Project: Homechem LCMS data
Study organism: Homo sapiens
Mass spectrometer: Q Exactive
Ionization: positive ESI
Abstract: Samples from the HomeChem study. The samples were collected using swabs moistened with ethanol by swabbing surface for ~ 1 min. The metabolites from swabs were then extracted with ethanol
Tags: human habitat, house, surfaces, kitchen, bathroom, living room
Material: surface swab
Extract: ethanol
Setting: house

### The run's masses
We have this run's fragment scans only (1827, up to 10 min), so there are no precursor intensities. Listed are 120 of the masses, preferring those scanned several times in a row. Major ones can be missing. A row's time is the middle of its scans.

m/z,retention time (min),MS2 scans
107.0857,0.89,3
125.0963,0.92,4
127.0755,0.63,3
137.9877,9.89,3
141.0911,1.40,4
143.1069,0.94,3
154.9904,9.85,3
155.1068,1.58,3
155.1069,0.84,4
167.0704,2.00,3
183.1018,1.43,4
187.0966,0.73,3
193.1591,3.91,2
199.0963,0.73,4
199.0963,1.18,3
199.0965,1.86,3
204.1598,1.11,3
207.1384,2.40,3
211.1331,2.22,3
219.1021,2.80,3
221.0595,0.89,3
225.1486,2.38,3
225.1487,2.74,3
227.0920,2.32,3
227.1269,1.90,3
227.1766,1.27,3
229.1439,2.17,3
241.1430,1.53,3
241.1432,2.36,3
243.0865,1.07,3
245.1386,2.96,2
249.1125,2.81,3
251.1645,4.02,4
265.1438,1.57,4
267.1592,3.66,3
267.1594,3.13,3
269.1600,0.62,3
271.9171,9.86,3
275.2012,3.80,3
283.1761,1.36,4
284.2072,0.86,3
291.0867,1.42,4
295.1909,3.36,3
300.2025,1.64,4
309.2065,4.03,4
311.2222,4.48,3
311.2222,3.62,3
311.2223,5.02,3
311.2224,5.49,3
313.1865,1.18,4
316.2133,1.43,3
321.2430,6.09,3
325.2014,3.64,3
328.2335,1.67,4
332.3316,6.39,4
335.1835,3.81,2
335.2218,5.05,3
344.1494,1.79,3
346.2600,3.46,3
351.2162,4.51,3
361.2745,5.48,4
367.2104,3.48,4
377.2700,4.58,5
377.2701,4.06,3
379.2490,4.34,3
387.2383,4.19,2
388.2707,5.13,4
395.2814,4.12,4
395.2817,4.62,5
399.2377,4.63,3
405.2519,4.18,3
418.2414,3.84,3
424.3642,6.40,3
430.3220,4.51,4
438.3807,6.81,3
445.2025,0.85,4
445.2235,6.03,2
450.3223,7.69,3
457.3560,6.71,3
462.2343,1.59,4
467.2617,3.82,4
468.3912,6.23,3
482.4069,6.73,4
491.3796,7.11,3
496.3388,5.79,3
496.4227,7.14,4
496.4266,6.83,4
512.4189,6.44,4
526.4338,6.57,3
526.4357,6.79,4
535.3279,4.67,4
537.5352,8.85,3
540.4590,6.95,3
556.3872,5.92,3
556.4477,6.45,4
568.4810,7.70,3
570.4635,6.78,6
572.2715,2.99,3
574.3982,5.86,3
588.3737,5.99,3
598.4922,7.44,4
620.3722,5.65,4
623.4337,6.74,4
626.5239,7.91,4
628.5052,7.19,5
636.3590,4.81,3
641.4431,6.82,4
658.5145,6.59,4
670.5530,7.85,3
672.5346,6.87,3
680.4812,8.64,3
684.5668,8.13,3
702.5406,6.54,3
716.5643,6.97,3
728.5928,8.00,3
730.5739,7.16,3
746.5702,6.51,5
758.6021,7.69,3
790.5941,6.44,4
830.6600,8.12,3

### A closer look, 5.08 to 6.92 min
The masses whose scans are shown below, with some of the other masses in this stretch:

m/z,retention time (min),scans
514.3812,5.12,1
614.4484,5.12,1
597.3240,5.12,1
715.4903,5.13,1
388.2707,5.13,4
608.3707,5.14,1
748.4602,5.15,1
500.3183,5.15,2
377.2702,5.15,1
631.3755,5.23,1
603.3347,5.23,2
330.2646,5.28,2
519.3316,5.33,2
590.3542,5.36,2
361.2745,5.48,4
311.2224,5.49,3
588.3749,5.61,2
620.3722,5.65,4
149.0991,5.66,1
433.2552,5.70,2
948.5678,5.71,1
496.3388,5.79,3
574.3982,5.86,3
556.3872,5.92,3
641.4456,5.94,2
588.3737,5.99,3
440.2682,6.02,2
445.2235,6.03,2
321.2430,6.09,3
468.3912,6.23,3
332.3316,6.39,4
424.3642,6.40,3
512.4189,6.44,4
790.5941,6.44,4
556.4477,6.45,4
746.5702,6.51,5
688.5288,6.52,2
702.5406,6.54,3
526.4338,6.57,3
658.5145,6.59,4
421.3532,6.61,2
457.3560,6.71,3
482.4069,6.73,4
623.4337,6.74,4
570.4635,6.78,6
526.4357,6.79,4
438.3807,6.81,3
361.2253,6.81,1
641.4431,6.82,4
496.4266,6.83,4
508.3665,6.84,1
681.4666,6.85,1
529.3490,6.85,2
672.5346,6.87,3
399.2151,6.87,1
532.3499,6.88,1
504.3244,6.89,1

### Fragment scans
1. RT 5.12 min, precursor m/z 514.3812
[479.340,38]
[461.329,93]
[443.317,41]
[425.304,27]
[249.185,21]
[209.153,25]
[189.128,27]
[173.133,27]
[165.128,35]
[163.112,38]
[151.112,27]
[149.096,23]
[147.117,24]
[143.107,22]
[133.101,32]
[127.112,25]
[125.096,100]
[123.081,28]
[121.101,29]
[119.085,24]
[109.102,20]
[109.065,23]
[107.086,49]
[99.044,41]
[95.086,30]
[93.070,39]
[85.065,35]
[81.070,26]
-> Fragments with one fitting formula: 173.133 C13H17+, 165.128 C11H17O+, 163.112 C11H15O+, 151.112 C10H15O+, 149.096 C10H13O+, 147.117 C11H15+, 143.107 C8H15O2+, 133.101 C10H13+, 123.081 C8H11O+, 121.101 C9H13+, 119.085 C9H11+, 109.102 C8H13+, 109.065 C7H9O+, 107.086 C8H11+, 99.044 C5H7O2+, 95.086 C7H11+, 93.070 C7H9+, 85.065 C5H9O+, 81.070 C6H9+. No formula scored well. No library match.

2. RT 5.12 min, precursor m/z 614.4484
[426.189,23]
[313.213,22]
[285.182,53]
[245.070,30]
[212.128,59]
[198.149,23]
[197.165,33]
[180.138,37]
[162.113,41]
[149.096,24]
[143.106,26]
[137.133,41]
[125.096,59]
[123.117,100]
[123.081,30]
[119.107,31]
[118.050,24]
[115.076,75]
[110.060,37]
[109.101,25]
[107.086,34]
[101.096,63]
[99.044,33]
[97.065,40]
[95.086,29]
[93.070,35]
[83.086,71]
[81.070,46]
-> Composition C30H64NO11+; not identified further. Likely class: Organooxygen compounds. A better scan would help confirm this.
Peak assignments:
  81.070 = C6H9+
  83.086 = C6H11+
  93.070 = C7H9+
  95.086 = C7H11+
  97.065 = C6H9O+
  99.044 = C5H7O2+
  101.096 = C6H13O+
  107.086 = C8H11+
  109.101 = C8H13+
  115.076 = C6H11O2+
  119.107 = C6H15O2+
  123.081 = C8H11O+
  123.117 = C9H15+
  137.133 = C10H17+
  143.106 = C8H15O2+
  149.096 = C10H13O+
  162.113 = C7H16NO3+
  180.138 = C11H18NO+
  198.149 = C11H20NO2+
  212.128 = C11H18NO3+

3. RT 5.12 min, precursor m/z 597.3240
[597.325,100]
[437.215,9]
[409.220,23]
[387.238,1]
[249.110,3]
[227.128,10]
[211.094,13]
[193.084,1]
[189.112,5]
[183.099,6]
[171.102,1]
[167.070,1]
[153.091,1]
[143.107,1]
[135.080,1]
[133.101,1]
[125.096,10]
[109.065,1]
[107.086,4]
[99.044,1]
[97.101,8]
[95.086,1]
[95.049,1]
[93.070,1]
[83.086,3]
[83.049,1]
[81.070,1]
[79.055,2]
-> Best ion formula, uncertain: C29H50NaO11+.
Peak assignments:
  79.055 = C6H7+
  81.070 = C6H9+
  83.086 = C6H11+
  93.070 = C7H9+
  95.086 = C7H11+
  97.101 = C7H13+
  107.086 = C8H11+
  135.080 = C9H11O+
  153.091 = C9H13O2+
  171.102 = C9H15O3+
  183.099 = C8H16NaO3+
  189.112 = C9H17O4+
  193.084 = C9H14NaO3+
  211.094 = C9H16NaO4+
  227.128 = C12H19O4+
  249.110 = C12H18NaO4+
  387.238 = C20H35O7+
  409.220 = C20H34NaO7+
  437.215 = C21H34NaO8+
  597.325 = C29H50NaO11+ (precursor)

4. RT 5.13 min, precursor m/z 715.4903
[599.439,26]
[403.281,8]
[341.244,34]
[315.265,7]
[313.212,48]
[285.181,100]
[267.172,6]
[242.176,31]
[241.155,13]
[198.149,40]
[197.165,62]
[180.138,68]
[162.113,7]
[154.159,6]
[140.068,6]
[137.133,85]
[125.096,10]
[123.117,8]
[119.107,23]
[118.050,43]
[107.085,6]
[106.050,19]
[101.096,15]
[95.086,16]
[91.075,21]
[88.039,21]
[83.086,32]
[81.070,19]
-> Fragments with one fitting formula: 162.113 C7H16NO3+, 154.159 C10H20N+, 137.133 C10H17+, 123.117 C9H15+, 119.107 C6H15O2+, 118.050 C4H8NO3+, 107.085 C8H11+, 106.050 C3H8NO3+, 101.096 C6H13O+, 95.086 C7H11+, 91.075 C4H11O2+, 88.039 C3H6NO2+, 83.086 C6H11+, 81.070 C6H9+. Ranked ion formulas (unconfirmed): C41H67N2O8+ 0.36. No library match.

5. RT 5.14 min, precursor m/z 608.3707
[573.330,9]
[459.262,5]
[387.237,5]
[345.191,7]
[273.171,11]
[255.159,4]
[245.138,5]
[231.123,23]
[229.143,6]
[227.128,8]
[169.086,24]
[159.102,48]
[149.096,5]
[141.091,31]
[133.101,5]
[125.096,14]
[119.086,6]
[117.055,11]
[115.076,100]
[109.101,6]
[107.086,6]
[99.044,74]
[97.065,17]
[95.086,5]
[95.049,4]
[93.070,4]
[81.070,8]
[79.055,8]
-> Fragments with one fitting formula: 159.102 C8H15O3+, 149.096 C10H13O+, 141.091 C8H13O2+, 119.086 C9H11+, 117.055 C5H9O3+, 115.076 C6H11O2+, 109.101 C8H13+, 107.086 C8H11+, 99.044 C5H7O2+, 97.065 C6H9O+, 81.070 C6H9+, 79.055 C6H7+. Ranked ion formulas (unconfirmed): C35H50N3O6+ 0.30. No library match.

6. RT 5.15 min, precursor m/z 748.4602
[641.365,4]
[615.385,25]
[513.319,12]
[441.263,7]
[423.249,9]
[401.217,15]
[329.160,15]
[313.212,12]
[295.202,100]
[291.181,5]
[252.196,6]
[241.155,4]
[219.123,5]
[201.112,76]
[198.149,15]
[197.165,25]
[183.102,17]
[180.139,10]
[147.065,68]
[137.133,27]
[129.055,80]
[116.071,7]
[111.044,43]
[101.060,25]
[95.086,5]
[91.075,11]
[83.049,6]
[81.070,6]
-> Fragments with one fitting formula: 137.133 C10H17+, 129.055 C6H9O3+, 116.071 C5H10NO2+, 111.044 C6H7O2+, 101.060 C5H9O2+, 91.075 C4H11O2+, 83.049 C5H7O+, 81.070 C6H9+. No formula scored well. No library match.

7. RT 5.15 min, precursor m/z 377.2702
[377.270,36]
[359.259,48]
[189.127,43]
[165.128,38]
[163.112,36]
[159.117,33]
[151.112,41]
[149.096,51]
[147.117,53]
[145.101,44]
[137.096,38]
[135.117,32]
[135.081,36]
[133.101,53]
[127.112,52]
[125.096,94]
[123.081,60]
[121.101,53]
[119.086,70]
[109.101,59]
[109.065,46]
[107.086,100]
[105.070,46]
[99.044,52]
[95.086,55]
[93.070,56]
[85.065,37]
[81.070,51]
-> Best ion formula, uncertain: C23H37O4+. A better scan would help confirm this.
Peak assignments:
  81.070 = C6H9+
  85.065 = C5H9O+
  93.070 = C7H9+
  95.086 = C7H11+
  99.044 = C5H7O2+
  105.070 = C8H9+
  107.086 = C8H11+
  109.065 = C7H9O+
  109.101 = C8H13+
  119.086 = C9H11+
  121.101 = C9H13+
  123.081 = C8H11O+
  127.112 = C8H15O+
  133.101 = C10H13+
  135.081 = C9H11O+
  135.117 = C10H15+
  137.096 = C9H13O+
  145.101 = C11H13+
  147.117 = C11H15+
  149.096 = C10H13O+
  151.112 = C10H15O+
  159.117 = C12H15+
  163.112 = C11H15O+
  165.128 = C11H17O+
  189.127 = C13H17O+
  359.259 = C23H35O3+ (H2O lost)
  377.270 = C23H37O4+ (precursor)

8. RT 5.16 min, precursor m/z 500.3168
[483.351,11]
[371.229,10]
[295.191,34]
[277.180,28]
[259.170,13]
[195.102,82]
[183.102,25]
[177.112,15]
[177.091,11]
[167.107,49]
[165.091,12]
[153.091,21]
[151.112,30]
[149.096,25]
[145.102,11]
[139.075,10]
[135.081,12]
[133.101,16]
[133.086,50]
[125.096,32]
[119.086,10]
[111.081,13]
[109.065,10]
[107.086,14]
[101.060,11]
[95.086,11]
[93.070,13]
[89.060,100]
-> Fragments with one fitting formula: 151.112 C10H15O+, 149.096 C10H13O+, 145.102 C11H13+, 135.081 C9H11O+, 133.101 C10H13+, 133.086 C6H13O3+, 119.086 C9H11+, 111.081 C7H11O+, 109.065 C7H9O+, 107.086 C8H11+, 101.060 C5H9O2+, 95.086 C7H11+, 93.070 C7H9+, 89.060 C4H9O2+. Ranked ion formulas (unconfirmed): C25H46N3O5S+ 0.12. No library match.

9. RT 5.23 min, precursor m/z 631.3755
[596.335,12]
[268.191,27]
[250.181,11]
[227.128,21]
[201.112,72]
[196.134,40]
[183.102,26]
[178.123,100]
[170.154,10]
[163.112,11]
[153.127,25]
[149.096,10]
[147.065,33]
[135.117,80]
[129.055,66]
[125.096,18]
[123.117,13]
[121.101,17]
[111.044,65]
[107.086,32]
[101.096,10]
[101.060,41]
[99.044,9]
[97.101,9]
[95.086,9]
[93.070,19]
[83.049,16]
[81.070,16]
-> Fragments with one fitting formula: 170.154 C10H20NO+, 163.112 C11H15O+, 153.127 C10H17O+, 149.096 C10H13O+, 147.065 C6H11O4+, 135.117 C10H15+, 129.055 C6H9O3+, 123.117 C9H15+, 121.101 C9H13+, 111.044 C6H7O2+, 107.086 C8H11+, 101.096 C6H13O+, 101.060 C5H9O2+, 99.044 C5H7O2+, 97.101 C7H13+, 95.086 C7H11+, 93.070 C7H9+, 83.049 C5H7O+, 81.070 C6H9+. Ranked ion formulas (unconfirmed): C38H51N2O6+ 0.24. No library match.

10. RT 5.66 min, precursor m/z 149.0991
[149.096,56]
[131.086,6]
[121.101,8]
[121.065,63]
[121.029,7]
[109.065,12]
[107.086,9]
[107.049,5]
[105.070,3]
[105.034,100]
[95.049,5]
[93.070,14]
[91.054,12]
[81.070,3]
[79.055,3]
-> Likely formula C10H12O ([M+H]+, ion C10H13O+).
Peak assignments:
  91.054 = C7H7+ (C3H6O lost)
  93.070 = C7H9+ (C3H4O lost)
  95.049 = C6H7O+ (C4H6 lost)
  105.034 = C7H5O+ (C3H8 lost)
  107.049 = C7H7O+ (C3H6 lost)
  107.086 = C8H11+ (C2H2O lost)
  109.065 = C7H9O+ (C3H4 lost)
  121.065 = C8H9O+ (C2H4 lost)
  121.101 = C9H13+ (CO lost)
  131.086 = C10H11+ (H2O lost)
  149.096 = C10H13O+ (precursor)

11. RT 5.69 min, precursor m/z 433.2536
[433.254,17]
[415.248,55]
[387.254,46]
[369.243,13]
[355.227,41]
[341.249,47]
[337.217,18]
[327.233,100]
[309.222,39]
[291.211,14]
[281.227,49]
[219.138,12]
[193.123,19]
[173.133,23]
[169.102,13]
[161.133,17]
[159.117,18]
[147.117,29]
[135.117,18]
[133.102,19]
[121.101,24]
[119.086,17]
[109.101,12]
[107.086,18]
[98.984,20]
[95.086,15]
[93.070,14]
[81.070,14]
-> Fragments with one fitting formula: 173.133 C13H17+, 169.102 C13H13+, 161.133 C12H17+, 159.117 C12H15+, 147.117 C11H15+, 135.117 C10H15+, 133.102 C10H13+, 121.101 C9H13+, 119.086 C9H11+, 109.101 C8H13+, 107.086 C8H11+, 95.086 C7H11+, 93.070 C7H9+, 81.070 C6H9+. No formula scored well. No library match.

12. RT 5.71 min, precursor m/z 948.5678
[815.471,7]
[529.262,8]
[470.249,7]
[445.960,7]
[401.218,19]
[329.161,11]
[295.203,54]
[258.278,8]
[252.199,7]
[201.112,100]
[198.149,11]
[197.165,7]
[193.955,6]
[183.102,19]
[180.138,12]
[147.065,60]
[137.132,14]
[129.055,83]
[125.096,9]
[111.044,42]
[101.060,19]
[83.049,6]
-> Fragments with one fitting formula: 147.065 C6H11O4+, 137.132 C10H17+, 129.055 C6H9O3+, 111.044 C6H7O2+, 101.060 C5H9O2+, 83.049 C5H7O+. No formula scored well. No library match.

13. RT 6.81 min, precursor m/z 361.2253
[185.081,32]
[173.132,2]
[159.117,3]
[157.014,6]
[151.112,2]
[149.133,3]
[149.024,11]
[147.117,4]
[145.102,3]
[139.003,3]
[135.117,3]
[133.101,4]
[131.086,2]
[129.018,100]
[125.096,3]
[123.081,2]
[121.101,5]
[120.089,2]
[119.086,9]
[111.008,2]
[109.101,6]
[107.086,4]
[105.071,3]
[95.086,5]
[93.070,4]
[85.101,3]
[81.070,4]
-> Fragments with one fitting formula: 157.014 C6H5O5+, 129.018 C5H5O4+, 121.101 C9H13+, 119.086 C9H11+, 109.101 C8H13+, 95.086 C7H11+. No formula scored well. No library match.

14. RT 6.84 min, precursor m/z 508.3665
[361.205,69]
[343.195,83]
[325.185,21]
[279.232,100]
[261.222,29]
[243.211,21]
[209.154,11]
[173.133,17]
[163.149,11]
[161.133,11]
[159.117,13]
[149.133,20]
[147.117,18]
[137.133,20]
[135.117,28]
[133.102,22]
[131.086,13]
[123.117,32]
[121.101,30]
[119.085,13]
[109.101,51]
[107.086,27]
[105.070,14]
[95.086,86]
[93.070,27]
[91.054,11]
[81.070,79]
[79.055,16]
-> Likely formula C26H50O6S ([M+NH4]+, ion C26H54NO6S+).
Peak assignments:
  79.055 = C6H7+
  81.070 = C6H9+
  91.054 = C7H7+
  93.070 = C7H9+
  95.086 = C7H11+
  105.070 = C8H9+
  107.086 = C8H11+
  109.101 = C8H13+
  119.085 = C9H11+
  121.101 = C9H13+
  123.117 = C9H15+
  131.086 = C10H11+
  133.102 = C10H13+
  135.117 = C10H15+
  137.133 = C10H17+
  147.117 = C11H15+
  149.133 = C11H17+
  159.117 = C12H15+
  161.133 = C12H17+
  163.149 = C12H19+
  173.133 = C13H17+
  209.154 = C13H21O2+
  243.211 = C18H27+
  261.222 = C18H29O+
  279.232 = C18H31O2+

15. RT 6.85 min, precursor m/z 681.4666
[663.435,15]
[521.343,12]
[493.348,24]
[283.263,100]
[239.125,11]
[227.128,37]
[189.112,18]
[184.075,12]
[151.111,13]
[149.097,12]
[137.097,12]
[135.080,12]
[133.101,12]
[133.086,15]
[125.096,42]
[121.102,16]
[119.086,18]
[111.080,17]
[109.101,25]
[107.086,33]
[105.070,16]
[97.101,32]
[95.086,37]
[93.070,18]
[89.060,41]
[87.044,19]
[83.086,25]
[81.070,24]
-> Fragments with one fitting formula: 149.097 C10H13O+, 137.097 C9H13O+, 133.101 C10H13+, 133.086 C6H13O3+, 121.102 C9H13+, 119.086 C9H11+, 111.080 C7H11O+, 109.101 C8H13+, 107.086 C8H11+, 105.070 C8H9+, 97.101 C7H13+, 95.086 C7H11+, 93.070 C7H9+, 89.060 C4H9O2+, 87.044 C4H7O2+, 83.086 C6H11+, 81.070 C6H9+. No formula scored well. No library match.

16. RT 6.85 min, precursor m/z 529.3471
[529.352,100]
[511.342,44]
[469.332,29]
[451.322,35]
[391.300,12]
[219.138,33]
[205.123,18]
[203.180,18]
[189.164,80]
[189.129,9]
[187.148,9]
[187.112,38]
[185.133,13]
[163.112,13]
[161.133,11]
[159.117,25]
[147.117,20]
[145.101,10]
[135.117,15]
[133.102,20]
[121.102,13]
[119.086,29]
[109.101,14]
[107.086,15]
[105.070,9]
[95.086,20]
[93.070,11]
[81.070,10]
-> Fragments with one fitting formula: 163.112 C11H15O+, 161.133 C12H17+, 159.117 C12H15+, 147.117 C11H15+, 145.101 C11H13+, 135.117 C10H15+, 133.102 C10H13+, 121.102 C9H13+, 119.086 C9H11+, 109.101 C8H13+, 107.086 C8H11+, 105.070 C8H9+, 95.086 C7H11+, 93.070 C7H9+, 81.070 C6H9+. No formula scored well. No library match.

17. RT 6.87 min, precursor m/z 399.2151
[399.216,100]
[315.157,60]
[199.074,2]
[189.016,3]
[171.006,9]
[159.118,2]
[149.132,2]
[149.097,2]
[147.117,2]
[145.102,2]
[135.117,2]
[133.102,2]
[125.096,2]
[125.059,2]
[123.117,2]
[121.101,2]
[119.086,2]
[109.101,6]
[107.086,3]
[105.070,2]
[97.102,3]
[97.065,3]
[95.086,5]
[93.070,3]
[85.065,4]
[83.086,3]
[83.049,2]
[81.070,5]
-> Likely formula C22H32O5 ([M+Na]+, ion C22H32NaO5+).
Peak assignments:
  81.070 = C6H9+
  83.086 = C6H11+
  85.065 = C5H9O+
  93.070 = C7H9+
  95.086 = C7H11+
  97.065 = C6H9O+
  97.102 = C7H13+
  107.086 = C8H11+
  109.101 = C8H13+
  121.101 = C9H13+
  189.016 = C8H6NaO4+
  315.157 = C17H24NaO4+ (C5H8O lost)
  399.216 = C22H32NaO5+ (precursor)

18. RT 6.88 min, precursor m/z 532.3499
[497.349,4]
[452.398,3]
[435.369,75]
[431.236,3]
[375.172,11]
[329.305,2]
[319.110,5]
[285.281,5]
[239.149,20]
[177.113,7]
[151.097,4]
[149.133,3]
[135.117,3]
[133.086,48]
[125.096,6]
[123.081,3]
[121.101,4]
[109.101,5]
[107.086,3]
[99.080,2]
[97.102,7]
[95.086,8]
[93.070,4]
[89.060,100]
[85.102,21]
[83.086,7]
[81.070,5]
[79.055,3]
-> [M+NH4]+ of C24H50O9S; a weak lead is CCCCCCCCCCCCCCOCCOCCOCCOCCOCCOS(=O)(=O)O or something close to it.
Peak assignments:
  81.070 = C6H9+
  83.086 = C6H11+
  85.102 = C6H13+
  89.060 = C4H9O2+
  93.070 = C7H9+
  95.086 = C7H11+
  97.102 = C7H13+
  109.101 = C8H13+
  121.101 = C9H13+
  133.086 = C6H13O3+
  151.097 = C6H15O4+
  177.113 = C8H17O4+
  239.149 = C10H23O6+
  435.369 = C24H51O6+ (H3NO3S lost)

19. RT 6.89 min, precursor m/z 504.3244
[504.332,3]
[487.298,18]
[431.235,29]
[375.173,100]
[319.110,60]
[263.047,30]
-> Tentatively CC(C)(C)c1cc2c(c(C(C)(C)C)c1)OP(=O)(O)Oc1c(cc(C(C)(C)C)cc1C(C)(C)C)C2 (C29H43O4P, [M+NH4]+).
Peak assignments:
  263.047 = C13H12O4P+
  319.110 = C17H20O4P+
  375.173 = C21H28O4P+
  431.235 = C25H36O4P+ (C4H11N lost)
  487.298 = C29H44O4P+ (NH3 lost)
Chance of each structure for C29H43O4P [M+NH4]+:
  CC(C)(C)c1cc2c(c(C(C)(C)C)c1)OP(=O)(O)Oc1c(cc(C(C)(C)C)cc1C(C)(C)C)C2, p=63%
  other, p=37%

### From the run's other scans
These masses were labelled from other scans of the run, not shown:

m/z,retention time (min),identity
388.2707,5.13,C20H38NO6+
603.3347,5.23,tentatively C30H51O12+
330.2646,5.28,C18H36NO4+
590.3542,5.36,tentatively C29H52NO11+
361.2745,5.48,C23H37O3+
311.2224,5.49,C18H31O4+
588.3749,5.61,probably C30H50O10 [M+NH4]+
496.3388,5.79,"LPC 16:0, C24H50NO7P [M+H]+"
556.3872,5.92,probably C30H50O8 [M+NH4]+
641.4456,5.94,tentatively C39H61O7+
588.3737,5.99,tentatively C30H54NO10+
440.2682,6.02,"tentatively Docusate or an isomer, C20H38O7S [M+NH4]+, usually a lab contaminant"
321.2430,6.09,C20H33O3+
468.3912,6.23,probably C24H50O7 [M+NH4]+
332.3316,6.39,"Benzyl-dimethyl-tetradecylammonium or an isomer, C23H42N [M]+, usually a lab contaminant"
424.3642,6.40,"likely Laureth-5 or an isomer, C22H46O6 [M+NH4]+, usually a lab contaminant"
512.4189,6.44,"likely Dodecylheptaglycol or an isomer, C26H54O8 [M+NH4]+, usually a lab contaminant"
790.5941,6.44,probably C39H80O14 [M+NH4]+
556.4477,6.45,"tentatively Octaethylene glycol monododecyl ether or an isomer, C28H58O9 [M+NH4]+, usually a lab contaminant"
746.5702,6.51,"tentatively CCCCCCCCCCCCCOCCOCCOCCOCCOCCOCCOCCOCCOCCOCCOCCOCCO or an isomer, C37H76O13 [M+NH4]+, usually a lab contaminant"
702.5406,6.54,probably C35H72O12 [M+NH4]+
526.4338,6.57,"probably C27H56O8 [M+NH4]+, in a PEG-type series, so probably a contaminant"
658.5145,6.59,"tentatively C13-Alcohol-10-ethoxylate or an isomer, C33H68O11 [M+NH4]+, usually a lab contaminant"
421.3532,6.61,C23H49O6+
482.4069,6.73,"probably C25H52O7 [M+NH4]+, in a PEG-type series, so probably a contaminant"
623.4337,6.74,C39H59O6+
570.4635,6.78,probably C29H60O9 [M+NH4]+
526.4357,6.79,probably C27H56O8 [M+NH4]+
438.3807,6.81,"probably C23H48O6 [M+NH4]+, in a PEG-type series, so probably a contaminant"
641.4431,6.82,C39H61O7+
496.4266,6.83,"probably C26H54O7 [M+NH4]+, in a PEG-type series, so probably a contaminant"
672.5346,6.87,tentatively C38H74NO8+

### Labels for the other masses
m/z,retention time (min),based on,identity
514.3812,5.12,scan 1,unknown
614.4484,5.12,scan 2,probably C30H64NO11+
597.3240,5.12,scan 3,tentatively C29H50NaO11+
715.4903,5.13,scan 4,unknown
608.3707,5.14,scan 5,unknown
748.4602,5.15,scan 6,unknown
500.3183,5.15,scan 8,unknown
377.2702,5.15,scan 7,tentatively C23H37O4+
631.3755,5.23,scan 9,unknown
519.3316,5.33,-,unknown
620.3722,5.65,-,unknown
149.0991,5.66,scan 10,probably C10H12O [M+H]+
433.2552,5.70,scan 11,unknown
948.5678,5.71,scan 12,unknown
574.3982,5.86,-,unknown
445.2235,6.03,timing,"probably [M+Na]+ of the molecule that gives 440.2682 (tentatively Docusate or an isomer), usually a lab contaminant"
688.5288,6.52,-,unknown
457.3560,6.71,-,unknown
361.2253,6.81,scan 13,unknown
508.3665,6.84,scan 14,probably C26H50O6S [M+NH4]+
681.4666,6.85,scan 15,unknown
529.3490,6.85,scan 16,unknown
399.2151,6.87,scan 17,probably C22H32O5 [M+Na]+
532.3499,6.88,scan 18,"tentatively CCCCCCCCCCCCCCOCCOCCOCCOCCOCCOS(=O)(=O)O or an isomer, C24H50O9S [M+NH4]+, usually a lab contaminant"
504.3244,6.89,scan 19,"tentatively CC(C)(C)c1cc2c(c(C(C)(C)C)c1)OP(=O)(O)Oc1c(cc(C(C)(C)C)cc1C(C)(C)C)C2, C29H43O4P [M+NH4]+, usually a lab contaminant"

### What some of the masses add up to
- At 6.02 min, 2 masses probably come from one molecule, tentatively Docusate or an isomer (C20H38O7S), usually a lab contaminant: 440.2682 [M+NH4]+ and 445.2235 [M+Na]+.